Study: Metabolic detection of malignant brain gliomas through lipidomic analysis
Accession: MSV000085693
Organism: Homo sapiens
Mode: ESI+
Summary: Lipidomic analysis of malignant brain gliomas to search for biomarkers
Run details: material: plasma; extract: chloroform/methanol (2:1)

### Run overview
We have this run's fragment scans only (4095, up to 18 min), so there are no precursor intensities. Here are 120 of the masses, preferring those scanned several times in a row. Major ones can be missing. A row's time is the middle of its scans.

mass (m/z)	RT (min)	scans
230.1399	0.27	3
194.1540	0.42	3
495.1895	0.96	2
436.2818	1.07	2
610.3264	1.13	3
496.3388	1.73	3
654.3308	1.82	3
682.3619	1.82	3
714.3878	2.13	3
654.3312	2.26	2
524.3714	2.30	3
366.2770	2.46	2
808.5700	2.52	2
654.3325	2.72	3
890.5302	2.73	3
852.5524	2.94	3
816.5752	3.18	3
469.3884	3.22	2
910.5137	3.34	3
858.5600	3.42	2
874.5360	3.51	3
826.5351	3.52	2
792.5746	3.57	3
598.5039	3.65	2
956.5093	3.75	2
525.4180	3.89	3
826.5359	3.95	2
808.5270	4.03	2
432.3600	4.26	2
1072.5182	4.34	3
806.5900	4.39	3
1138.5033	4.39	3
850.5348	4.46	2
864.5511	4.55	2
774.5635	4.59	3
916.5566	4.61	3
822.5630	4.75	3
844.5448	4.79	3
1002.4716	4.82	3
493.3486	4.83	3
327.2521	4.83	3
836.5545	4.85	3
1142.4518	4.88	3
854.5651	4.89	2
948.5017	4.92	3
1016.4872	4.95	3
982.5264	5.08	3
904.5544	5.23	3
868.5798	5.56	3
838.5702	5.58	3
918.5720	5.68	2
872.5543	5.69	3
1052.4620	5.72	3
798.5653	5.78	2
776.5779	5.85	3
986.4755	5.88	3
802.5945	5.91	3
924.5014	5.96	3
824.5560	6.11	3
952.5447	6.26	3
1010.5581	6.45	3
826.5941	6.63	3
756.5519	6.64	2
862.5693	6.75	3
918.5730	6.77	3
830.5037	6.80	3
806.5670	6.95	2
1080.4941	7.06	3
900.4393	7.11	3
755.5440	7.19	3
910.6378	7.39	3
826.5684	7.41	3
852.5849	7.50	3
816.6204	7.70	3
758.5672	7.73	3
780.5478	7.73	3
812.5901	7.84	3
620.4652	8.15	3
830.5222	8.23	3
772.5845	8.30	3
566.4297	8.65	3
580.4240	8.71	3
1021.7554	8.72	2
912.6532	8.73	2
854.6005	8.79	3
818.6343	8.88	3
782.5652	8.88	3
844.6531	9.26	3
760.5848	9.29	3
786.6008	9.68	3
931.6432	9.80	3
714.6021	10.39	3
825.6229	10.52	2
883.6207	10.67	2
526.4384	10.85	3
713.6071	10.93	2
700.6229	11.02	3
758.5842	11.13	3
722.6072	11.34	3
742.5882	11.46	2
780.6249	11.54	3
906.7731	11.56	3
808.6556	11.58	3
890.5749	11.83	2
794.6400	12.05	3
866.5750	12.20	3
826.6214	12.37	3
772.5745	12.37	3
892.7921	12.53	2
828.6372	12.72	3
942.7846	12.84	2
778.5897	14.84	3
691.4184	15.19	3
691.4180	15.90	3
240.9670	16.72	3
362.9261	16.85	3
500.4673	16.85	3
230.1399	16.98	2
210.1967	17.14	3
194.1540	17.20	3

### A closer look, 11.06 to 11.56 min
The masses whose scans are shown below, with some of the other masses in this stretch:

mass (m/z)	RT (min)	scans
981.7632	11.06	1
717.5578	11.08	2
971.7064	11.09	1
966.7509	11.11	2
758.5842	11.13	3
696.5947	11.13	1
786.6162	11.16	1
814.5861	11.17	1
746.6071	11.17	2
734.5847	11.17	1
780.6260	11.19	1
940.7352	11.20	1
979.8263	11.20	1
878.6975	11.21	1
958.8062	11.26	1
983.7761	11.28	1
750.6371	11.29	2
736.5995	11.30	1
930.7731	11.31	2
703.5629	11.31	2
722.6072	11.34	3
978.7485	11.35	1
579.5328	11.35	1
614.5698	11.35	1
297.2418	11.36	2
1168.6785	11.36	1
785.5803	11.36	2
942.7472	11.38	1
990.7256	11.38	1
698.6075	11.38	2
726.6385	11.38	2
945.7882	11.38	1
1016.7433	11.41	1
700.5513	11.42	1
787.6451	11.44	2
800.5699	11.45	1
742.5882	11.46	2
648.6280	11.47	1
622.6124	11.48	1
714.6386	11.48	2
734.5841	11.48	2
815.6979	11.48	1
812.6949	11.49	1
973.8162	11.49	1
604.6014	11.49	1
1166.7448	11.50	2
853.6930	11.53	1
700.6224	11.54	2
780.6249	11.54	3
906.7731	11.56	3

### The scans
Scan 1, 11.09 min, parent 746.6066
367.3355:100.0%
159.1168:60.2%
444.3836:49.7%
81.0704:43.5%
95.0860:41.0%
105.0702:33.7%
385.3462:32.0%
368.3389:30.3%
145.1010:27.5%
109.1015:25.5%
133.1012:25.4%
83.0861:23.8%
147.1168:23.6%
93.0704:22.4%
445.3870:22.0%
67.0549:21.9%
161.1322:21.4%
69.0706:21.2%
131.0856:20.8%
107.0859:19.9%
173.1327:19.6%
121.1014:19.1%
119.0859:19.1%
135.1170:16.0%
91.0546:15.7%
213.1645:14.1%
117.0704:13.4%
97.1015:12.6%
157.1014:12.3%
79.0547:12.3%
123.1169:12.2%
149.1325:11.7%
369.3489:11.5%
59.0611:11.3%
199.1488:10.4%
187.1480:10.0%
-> Tentative composition C47H81NNaO4+. Another ion of the same compound would help confirm this.
Fragment ions: 67.0549 C5H7+; 69.0706 C5H9+; 79.0547 C6H7+; 81.0704 C6H9+; 83.0861 C6H11+; 91.0546 C7H7+; 93.0704 C7H9+; 95.0860 C7H11+; 97.1015 C7H13+; 105.0702 C8H9+; 107.0859 C8H11+; 109.1015 C8H13+; 117.0704 C9H9+; 119.0859 C9H11+; 121.1014 C9H13+; 123.1169 C9H15+; 131.0856 C10H11+; 133.1012 C10H13+; 135.1170 C10H15+; 145.1010 C11H13+; 147.1168 C11H15+; 149.1325 C11H17+; 157.1014 C12H13+; 159.1168 C12H15+; 161.1322 C12H17+; 173.1327 C13H17+; 187.1480 C14H19+; 199.1488 C15H19+; 213.1645 C16H21+

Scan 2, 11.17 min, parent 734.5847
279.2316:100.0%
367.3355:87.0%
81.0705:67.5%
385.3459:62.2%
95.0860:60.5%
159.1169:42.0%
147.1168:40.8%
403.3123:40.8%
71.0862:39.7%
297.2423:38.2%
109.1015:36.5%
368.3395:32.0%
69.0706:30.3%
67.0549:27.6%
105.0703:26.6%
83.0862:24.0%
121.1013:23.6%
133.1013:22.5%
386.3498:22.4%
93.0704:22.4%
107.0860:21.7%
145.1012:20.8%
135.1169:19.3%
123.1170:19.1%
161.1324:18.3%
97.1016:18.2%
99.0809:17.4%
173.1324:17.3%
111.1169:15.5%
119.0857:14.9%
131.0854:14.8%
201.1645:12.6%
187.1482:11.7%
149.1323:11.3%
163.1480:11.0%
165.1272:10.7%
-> Small ions: 173.1324 C13H17+, 163.1480 C12H19+, 161.1324 C12H17+, 159.1169 C12H15+, 149.1323 C11H17+, 147.1168 C11H15+, 145.1012 C11H13+, 135.1169 C10H15+, 133.1013 C10H13+, 131.0854 C10H11+, 123.1170 C9H15+, 121.1013 C9H13+, 119.0857 C9H11+, 111.1169 C8H15+, 109.1015 C8H13+, 107.0860 C8H11+, 105.0703 C8H9+, 97.1016 C7H13+, 95.0860 C7H11+, 93.0704 C7H9+, 83.0862 C6H11+, 81.0705 C6H9+, 71.0862 C5H11+, 69.0706 C5H9+, 67.0549 C5H7+.

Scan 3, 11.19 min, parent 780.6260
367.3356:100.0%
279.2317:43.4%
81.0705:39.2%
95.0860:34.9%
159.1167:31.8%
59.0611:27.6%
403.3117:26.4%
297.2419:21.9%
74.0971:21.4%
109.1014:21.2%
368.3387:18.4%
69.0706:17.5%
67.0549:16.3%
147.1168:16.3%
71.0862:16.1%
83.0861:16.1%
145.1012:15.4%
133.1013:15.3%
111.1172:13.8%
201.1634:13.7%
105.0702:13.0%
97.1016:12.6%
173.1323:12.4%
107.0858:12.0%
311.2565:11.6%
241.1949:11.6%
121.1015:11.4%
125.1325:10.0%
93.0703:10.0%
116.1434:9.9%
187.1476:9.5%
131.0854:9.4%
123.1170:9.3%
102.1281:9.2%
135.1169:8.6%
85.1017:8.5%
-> Small ions: 159.1167 C12H15+, 147.1168 C11H15+, 145.1012 C11H13+, 135.1169 C10H15+, 133.1013 C10H13+, 131.0854 C10H11+, 125.1325 C9H17+, 123.1170 C9H15+, 121.1015 C9H13+, 116.1434 C7H18N+, 111.1172 C8H15+, 109.1014 C8H13+, 107.0858 C8H11+, 105.0702 C8H9+, 102.1281 C6H16N+, 97.1016 C7H13+, 95.0860 C7H11+, 93.0703 C7H9+, 85.1017 C6H13+, 83.0861 C6H11+, 81.0705 C6H9+, 74.0971 C4H12N+, 71.0862 C5H11+, 69.0706 C5H9+, 67.0549 C5H7+, 59.0611 C2H7N2+.

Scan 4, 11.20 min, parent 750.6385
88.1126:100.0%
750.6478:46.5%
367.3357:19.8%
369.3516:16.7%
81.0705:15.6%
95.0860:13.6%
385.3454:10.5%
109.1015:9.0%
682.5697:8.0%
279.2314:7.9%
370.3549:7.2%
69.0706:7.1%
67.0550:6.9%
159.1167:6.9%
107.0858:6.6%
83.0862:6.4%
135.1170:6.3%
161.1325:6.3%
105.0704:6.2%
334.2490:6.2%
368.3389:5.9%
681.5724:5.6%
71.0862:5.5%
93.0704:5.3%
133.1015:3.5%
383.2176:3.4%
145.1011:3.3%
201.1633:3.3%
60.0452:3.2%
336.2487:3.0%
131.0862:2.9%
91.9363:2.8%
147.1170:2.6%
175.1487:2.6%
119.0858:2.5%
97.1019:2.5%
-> Tentative composition C49H84NO4+.
Fragment ions: 67.0550 C5H7+; 69.0706 C5H9+; 71.0862 C5H11+; 81.0705 C6H9+; 83.0862 C6H11+; 93.0704 C7H9+; 95.0860 C7H11+; 105.0704 C8H9+; 107.0858 C8H11+; 109.1015 C8H13+; 135.1170 C10H15+; 159.1167 C12H15+; 161.1325 C12H17+; 279.2314 C18H31O2+; 367.3357 C27H43+; 369.3516 C27H45+; 385.3454 C27H45O+; 750.6478 precursor

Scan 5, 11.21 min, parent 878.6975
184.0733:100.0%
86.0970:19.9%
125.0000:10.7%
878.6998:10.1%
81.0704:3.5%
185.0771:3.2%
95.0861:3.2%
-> Lipid: PC O-44:5 (C52H96NO7P, [M+H]+).
Fragment ions: 86.0970 C5H12N+; 125.0000 C2H6O4P+; 878.6998 precursor

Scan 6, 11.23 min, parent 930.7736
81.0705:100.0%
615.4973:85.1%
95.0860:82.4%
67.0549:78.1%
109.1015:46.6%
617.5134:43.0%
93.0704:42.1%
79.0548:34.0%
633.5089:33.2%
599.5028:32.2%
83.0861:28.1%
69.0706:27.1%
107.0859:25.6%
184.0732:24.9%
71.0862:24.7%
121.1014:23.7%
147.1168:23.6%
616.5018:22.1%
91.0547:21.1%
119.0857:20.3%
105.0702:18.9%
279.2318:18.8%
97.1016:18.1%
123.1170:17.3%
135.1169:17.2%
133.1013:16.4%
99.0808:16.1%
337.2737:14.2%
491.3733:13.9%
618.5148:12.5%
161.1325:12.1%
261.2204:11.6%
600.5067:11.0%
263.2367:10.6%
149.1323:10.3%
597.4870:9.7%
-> Tentative composition C57H104NO8+.
Fragment ions: 67.0549 C5H7+; 69.0706 C5H9+; 71.0862 C5H11+; 79.0548 C6H7+; 81.0705 C6H9+; 83.0861 C6H11+; 91.0547 C7H7+; 93.0704 C7H9+; 95.0860 C7H11+; 97.1016 C7H13+; 99.0808 C6H11O+; 105.0702 C8H9+; 107.0859 C8H11+; 109.1015 C8H13+; 119.0857 C9H11+; 121.1014 C9H13+; 123.1170 C9H15+; 133.1013 C10H13+; 135.1169 C10H15+; 147.1168 C11H15+; 149.1323 C11H17+; 161.1325 C12H17+; 261.2204 C18H29O+; 263.2367 C18H31O+; 279.2318 C18H31O2+; 337.2737 C21H37O3+; 491.3733 C30H51O5+; 597.4870 C39H65O4+; 599.5028 C39H67O4+; 615.4973 C39H67O5+; 617.5134 C39H69O5+; 633.5089 C39H69O6+

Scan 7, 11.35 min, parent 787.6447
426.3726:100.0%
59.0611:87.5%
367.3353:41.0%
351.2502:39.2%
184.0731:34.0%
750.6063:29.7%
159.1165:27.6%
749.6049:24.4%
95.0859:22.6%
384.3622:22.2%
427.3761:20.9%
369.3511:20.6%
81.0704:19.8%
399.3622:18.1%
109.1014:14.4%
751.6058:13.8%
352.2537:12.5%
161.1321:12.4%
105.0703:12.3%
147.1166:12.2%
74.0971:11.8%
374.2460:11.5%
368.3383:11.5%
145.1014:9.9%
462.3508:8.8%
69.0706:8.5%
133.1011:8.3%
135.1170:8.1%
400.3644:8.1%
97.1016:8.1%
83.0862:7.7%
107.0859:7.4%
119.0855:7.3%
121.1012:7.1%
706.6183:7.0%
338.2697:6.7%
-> Small ions: 147.1166 C11H15+, 145.1014 C11H13+, 135.1170 C10H15+, 133.1011 C10H13+, 121.1012 C9H13+, 119.0855 C9H11+, 109.1014 C8H13+, 107.0859 C8H11+, 105.0703 C8H9+, 97.1016 C7H13+, 95.0859 C7H11+, 83.0862 C6H11+, 81.0704 C6H9+, 74.0971 C4H12N+, 69.0706 C5H9+, 59.0611 C2H7N2+.

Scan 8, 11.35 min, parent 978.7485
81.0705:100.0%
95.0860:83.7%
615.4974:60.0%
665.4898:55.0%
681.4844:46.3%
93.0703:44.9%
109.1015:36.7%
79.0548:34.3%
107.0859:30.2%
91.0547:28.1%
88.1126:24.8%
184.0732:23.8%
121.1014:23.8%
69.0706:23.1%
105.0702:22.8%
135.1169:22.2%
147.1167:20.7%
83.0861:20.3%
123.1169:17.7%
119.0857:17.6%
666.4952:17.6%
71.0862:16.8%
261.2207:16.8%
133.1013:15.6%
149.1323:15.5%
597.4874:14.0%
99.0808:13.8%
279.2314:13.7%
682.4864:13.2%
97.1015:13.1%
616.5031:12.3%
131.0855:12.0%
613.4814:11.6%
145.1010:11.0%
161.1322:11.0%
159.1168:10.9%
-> Small ions: 161.1322 C12H17+, 159.1168 C12H15+, 149.1323 C11H17+, 147.1167 C11H15+, 145.1010 C11H13+, 135.1169 C10H15+, 133.1013 C10H13+, 131.0855 C10H11+, 123.1169 C9H15+, 121.1014 C9H13+, 119.0857 C9H11+, 109.1015 C8H13+, 107.0859 C8H11+, 105.0702 C8H9+, 97.1015 C7H13+, 95.0860 C7H11+, 93.0703 C7H9+, 91.0547 C7H7+, 88.1126 C5H14N+, 83.0861 C6H11+, 81.0705 C6H9+, 79.0548 C6H7+, 71.0862 C5H11+, 69.0706 C5H9+. Often a marker: 91.0547 (benzyl or tropylium); isomers are possible.

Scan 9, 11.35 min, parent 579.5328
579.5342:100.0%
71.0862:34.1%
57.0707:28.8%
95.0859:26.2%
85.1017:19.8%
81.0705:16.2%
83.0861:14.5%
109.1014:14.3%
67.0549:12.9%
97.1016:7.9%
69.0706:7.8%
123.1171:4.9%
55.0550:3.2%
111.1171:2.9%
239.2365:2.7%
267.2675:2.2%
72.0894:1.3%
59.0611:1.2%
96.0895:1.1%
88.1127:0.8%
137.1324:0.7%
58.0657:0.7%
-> Ion formula C37H71O4+; adduct and structure open. Likely class: Glycerolipids.
Fragment ions: 55.0550 C4H7+; 57.0707 C4H9+; 67.0549 C5H7+; 69.0706 C5H9+; 71.0862 C5H11+; 81.0705 C6H9+; 83.0861 C6H11+; 85.1017 C6H13+; 95.0859 C7H11+; 97.1016 C7H13+; 109.1014 C8H13+; 111.1171 C8H15+; 123.1171 C9H15+; 239.2365 C16H31O+; 267.2675 C18H35O+; 579.5342 precursor

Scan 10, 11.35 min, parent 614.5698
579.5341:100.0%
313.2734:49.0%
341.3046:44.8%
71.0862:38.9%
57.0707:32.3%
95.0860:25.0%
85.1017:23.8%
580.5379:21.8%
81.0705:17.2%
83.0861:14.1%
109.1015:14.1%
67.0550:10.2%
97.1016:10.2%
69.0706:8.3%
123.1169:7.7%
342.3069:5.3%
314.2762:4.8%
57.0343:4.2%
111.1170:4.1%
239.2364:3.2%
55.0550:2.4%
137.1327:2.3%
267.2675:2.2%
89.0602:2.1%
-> diacylglycerol; DG 16:0_18:0; C37H72O5; [M+NH4]+.
Fragment ions: 57.0343 C3H5O+; 57.0707 C4H9+; 67.0550 C5H7+; 69.0706 C5H9+; 71.0862 C5H11+; 81.0705 C6H9+; 83.0861 C6H11+; 85.1017 C6H13+; 95.0860 C7H11+; 97.1016 C7H13+; 109.1015 C8H13+; 111.1170 C8H15+; 123.1169 C9H15+; 313.2734 C19H37O3+; 341.3046 C21H41O3+; 579.5341 C37H71O4+ (H2O + NH3 lost)

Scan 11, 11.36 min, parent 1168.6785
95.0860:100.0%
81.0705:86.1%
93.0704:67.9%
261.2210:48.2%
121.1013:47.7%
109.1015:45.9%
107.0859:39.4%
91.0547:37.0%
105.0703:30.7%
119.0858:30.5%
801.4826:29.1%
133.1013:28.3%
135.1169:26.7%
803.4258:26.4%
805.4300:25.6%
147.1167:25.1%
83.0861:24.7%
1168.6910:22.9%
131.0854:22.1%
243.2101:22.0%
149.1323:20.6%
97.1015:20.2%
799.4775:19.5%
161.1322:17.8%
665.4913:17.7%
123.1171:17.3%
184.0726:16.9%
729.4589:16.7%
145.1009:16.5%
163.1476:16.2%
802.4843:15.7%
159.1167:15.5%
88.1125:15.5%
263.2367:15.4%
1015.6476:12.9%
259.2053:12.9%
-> Small ions: 159.1167 C12H15+, 149.1323 C11H17+, 147.1167 C11H15+, 145.1009 C11H13+, 135.1169 C10H15+, 133.1013 C10H13+, 131.0854 C10H11+, 123.1171 C9H15+, 121.1013 C9H13+, 119.0858 C9H11+, 109.1015 C8H13+, 107.0859 C8H11+, 105.0703 C8H9+, 97.1015 C7H13+, 95.0860 C7H11+, 93.0704 C7H9+, 91.0547 C7H7+, 88.1125 C5H14N+, 83.0861 C6H11+, 81.0705 C6H9+. Often a marker: 91.0547 (benzyl or tropylium); isomers are possible. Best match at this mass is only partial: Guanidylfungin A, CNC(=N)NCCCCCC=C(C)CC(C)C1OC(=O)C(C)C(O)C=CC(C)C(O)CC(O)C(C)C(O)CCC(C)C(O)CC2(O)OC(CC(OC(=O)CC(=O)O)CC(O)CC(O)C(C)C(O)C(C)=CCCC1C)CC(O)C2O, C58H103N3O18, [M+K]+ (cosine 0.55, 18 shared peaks).

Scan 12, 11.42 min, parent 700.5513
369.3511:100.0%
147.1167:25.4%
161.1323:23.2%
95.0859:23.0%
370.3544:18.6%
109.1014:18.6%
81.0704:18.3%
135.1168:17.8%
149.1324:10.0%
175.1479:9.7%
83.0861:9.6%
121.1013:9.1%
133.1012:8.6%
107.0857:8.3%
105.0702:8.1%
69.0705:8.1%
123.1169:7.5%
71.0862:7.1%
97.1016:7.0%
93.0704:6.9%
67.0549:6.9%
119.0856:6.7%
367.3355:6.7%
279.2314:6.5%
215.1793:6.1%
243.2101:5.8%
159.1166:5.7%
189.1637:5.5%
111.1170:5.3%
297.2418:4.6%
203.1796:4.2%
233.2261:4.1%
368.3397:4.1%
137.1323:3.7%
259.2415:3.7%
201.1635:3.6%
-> Formula candidates: C43H74NO6+ 0.59. The first would be C43H70O6 as [M+NH4]+. If C43H74NO6+: assigned ions: 369.3511 C27H45+, 367.3355 C27H43+, 297.2418 C18H33O3+, 279.2314 C18H31O2+, 243.2101 C18H27+, 233.2261 C17H29+, 215.1793 C16H23+, 203.1796 C15H23+, 189.1637 C14H21+, 175.1479 C13H19+, 161.1323 C12H17+, 159.1166 C12H15+, 149.1324 C11H17+, 147.1167 C11H15+, 135.1168 C10H15+, 133.1012 C10H13+, 123.1169 C9H15+, 121.1013 C9H13+, 119.0856 C9H11+, 111.1170 C8H15+, 109.1014 C8H13+, 107.0857 C8H11+, 105.0702 C8H9+, 97.1016 C7H13+, 95.0859 C7H11+, 93.0704 C7H9+, 83.0861 C6H11+, 81.0704 C6H9+, 71.0862 C5H11+, 69.0705 C5H9+, 67.0549 C5H7+.

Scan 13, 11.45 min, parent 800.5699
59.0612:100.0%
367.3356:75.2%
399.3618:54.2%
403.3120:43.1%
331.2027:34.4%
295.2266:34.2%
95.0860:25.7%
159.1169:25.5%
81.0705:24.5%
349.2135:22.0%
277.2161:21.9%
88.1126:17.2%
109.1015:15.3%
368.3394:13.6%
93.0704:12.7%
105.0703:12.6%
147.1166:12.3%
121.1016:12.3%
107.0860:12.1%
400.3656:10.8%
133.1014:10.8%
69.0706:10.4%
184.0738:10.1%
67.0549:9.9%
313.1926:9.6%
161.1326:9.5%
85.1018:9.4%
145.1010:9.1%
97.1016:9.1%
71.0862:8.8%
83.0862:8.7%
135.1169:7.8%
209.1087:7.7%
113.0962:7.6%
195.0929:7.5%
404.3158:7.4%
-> Small ions: 161.1326 C12H17+, 159.1169 C12H15+, 147.1166 C11H15+, 145.1010 C11H13+, 135.1169 C10H15+, 133.1014 C10H13+, 121.1016 C9H13+, 109.1015 C8H13+, 107.0860 C8H11+, 105.0703 C8H9+, 97.1016 C7H13+, 95.0860 C7H11+, 93.0704 C7H9+, 88.1126 C5H14N+, 85.1018 C6H13+, 83.0862 C6H11+, 81.0705 C6H9+, 71.0862 C5H11+, 69.0706 C5H9+, 67.0549 C5H7+, 59.0612 C2H7N2+.

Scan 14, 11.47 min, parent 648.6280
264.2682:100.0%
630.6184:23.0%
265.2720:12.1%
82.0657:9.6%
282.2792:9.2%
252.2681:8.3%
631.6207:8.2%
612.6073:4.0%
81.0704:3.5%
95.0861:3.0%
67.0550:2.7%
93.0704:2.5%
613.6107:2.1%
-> The fragments point to ceramide: Cer 18:1;O2/24:1, C42H81NO3, [M+H]+. Double-bond positions are not determined.
Fragment ions: 82.0657 C5H8N+; 252.2681 C17H34N+; 264.2682 C18H34N+; 282.2792 C18H36NO+; 630.6184 C42H80NO2+ (H2O lost)

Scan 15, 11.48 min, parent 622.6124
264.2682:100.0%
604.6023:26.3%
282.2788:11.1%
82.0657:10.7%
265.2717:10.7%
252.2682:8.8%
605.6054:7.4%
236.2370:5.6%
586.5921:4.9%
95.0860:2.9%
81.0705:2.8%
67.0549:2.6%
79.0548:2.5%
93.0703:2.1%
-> Cer 18:1;O2/22:0, C40H79NO3, [M+H]+; ceramide by its class-specific fragments. Double-bond positions are not determined.
Fragment ions: 82.0657 C5H8N+; 236.2370 C16H30N+; 252.2682 C17H34N+; 264.2682 C18H34N+; 282.2788 C18H36NO+; 586.5921 C40H76NO+ (2 H2O lost); 604.6023 C40H78NO2+ (H2O lost)

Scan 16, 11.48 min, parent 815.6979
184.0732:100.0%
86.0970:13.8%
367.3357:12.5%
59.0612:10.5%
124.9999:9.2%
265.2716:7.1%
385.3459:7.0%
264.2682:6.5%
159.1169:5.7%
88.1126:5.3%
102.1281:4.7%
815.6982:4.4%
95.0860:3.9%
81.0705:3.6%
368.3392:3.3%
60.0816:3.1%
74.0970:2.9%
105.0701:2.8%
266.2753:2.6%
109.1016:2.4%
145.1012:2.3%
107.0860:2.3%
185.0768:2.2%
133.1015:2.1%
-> sphingomyelin; SM 42:1;O2; C47H95N2O6P; [M+H]+. Sum composition; the individual chains are not resolved.
Fragment ions: 59.0612 C2H7N2+; 86.0970 C5H12N+; 88.1126 C5H14N+; 102.1281 C6H16N+; 124.9999 C2H6O4P+; 159.1169 C12H15+; 264.2682 C18H34N+; 367.3357 C27H43+; 815.6982 precursor

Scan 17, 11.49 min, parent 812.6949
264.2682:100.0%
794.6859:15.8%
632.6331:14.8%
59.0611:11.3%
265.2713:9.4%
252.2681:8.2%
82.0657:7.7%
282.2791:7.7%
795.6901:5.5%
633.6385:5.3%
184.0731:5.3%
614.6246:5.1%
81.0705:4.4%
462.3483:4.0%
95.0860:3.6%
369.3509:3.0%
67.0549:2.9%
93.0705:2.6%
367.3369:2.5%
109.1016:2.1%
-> The fragments point to hexosylceramide: HexCer 18:1;O2/24:0, C48H93NO8, [M+H]+.
Fragment ions: 81.0705 C6H9+; 82.0657 C5H8N+; 252.2681 C17H34N+; 264.2682 C18H34N+; 282.2791 C18H36NO+; 614.6246 C42H80NO+ (C6H14O7 lost); 632.6331 C42H82NO2+ (C6H12O6 lost); 794.6859 C48H92NO7+ (H2O lost)

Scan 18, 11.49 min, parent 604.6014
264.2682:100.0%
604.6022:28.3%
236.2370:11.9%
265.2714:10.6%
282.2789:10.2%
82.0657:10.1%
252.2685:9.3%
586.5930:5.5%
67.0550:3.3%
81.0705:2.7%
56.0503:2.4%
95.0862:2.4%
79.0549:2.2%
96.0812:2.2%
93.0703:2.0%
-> Appears at about the same time as scan 15, and the two masses fit one molecule, C40H79NO3, as [M+H]+ there and [M+H-H2O]+ here. So this ion is probably C40H78NO2+.
Fragment ions: 82.0657 C5H8N+; 236.2370 C16H30N+; 252.2685 C17H34N+; 264.2682 C18H34N+; 282.2789 C18H36NO+; 586.5930 C40H76NO+ (H2O lost); 604.6022 precursor

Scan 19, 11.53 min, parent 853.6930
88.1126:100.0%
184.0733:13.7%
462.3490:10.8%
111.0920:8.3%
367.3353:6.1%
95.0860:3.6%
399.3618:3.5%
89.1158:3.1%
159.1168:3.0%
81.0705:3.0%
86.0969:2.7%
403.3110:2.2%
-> Small ions: 111.0920 C6H11N2+, 88.1126 C5H14N+.

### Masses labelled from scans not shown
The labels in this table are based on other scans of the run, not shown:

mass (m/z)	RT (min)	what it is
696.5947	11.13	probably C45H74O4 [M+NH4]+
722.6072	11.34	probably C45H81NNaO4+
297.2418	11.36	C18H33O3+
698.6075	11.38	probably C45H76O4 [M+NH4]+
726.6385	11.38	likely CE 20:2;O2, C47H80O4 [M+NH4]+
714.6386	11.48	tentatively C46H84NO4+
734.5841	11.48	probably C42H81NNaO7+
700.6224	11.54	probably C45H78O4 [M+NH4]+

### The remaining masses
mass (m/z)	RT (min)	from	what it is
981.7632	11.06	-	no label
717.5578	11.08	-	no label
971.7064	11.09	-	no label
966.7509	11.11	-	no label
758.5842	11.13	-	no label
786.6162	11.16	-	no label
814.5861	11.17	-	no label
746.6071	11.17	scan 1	tentatively C47H81NNaO4+
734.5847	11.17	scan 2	no label
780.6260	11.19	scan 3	no label
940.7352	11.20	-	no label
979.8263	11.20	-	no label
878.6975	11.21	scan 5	PC O-44:5, C52H96NO7P [M+H]+
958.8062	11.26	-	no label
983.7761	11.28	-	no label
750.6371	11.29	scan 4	tentatively C49H84NO4+
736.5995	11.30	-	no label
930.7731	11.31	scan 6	tentatively C57H104NO8+
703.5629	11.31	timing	probably [M+Na]+ of the molecule that gives 698.6075 (C45H76O4)
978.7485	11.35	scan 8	no label
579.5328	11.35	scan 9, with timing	probably [M+H-H2O]+ of the molecule that gives 614.5698 (DG 16:0_18:0)
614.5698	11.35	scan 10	DG 16:0_18:0, C37H72O5 [M+NH4]+
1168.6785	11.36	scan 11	no label
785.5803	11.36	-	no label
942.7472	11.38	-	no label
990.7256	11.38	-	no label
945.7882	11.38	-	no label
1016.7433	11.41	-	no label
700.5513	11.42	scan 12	no label
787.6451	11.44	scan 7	no label
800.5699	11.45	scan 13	no label
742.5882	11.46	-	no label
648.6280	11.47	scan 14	Cer 18:1;O2/24:1, C42H81NO3 [M+H]+
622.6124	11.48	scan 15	Cer 18:1;O2/22:0, C40H79NO3 [M+H]+
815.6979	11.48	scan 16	SM 42:1;O2, C47H95N2O6P [M+H]+
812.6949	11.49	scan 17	HexCer 18:1;O2/24:0, C48H93NO8 [M+H]+
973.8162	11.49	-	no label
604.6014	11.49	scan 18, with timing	probably [M+H-H2O]+ of the molecule that gives 622.6124 (Cer 18:1;O2/22:0)
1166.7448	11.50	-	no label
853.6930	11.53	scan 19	no label
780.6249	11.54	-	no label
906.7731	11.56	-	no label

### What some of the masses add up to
- At 11.35 min, 2 masses probably come from one molecule, DG 16:0_18:0 (C37H72O5): 614.5698 [M+NH4]+ and 579.5328 [M+H-H2O]+.
- At 11.38 min, 2 masses probably come from one molecule, C45H76O4: 698.6075 [M+NH4]+ and 703.5629 [M+Na]+.
- At 11.48 min, 2 masses probably come from one molecule, Cer 18:1;O2/22:0 (C40H79NO3): 622.6124 [M+H]+ and 604.6014 [M+H-H2O]+.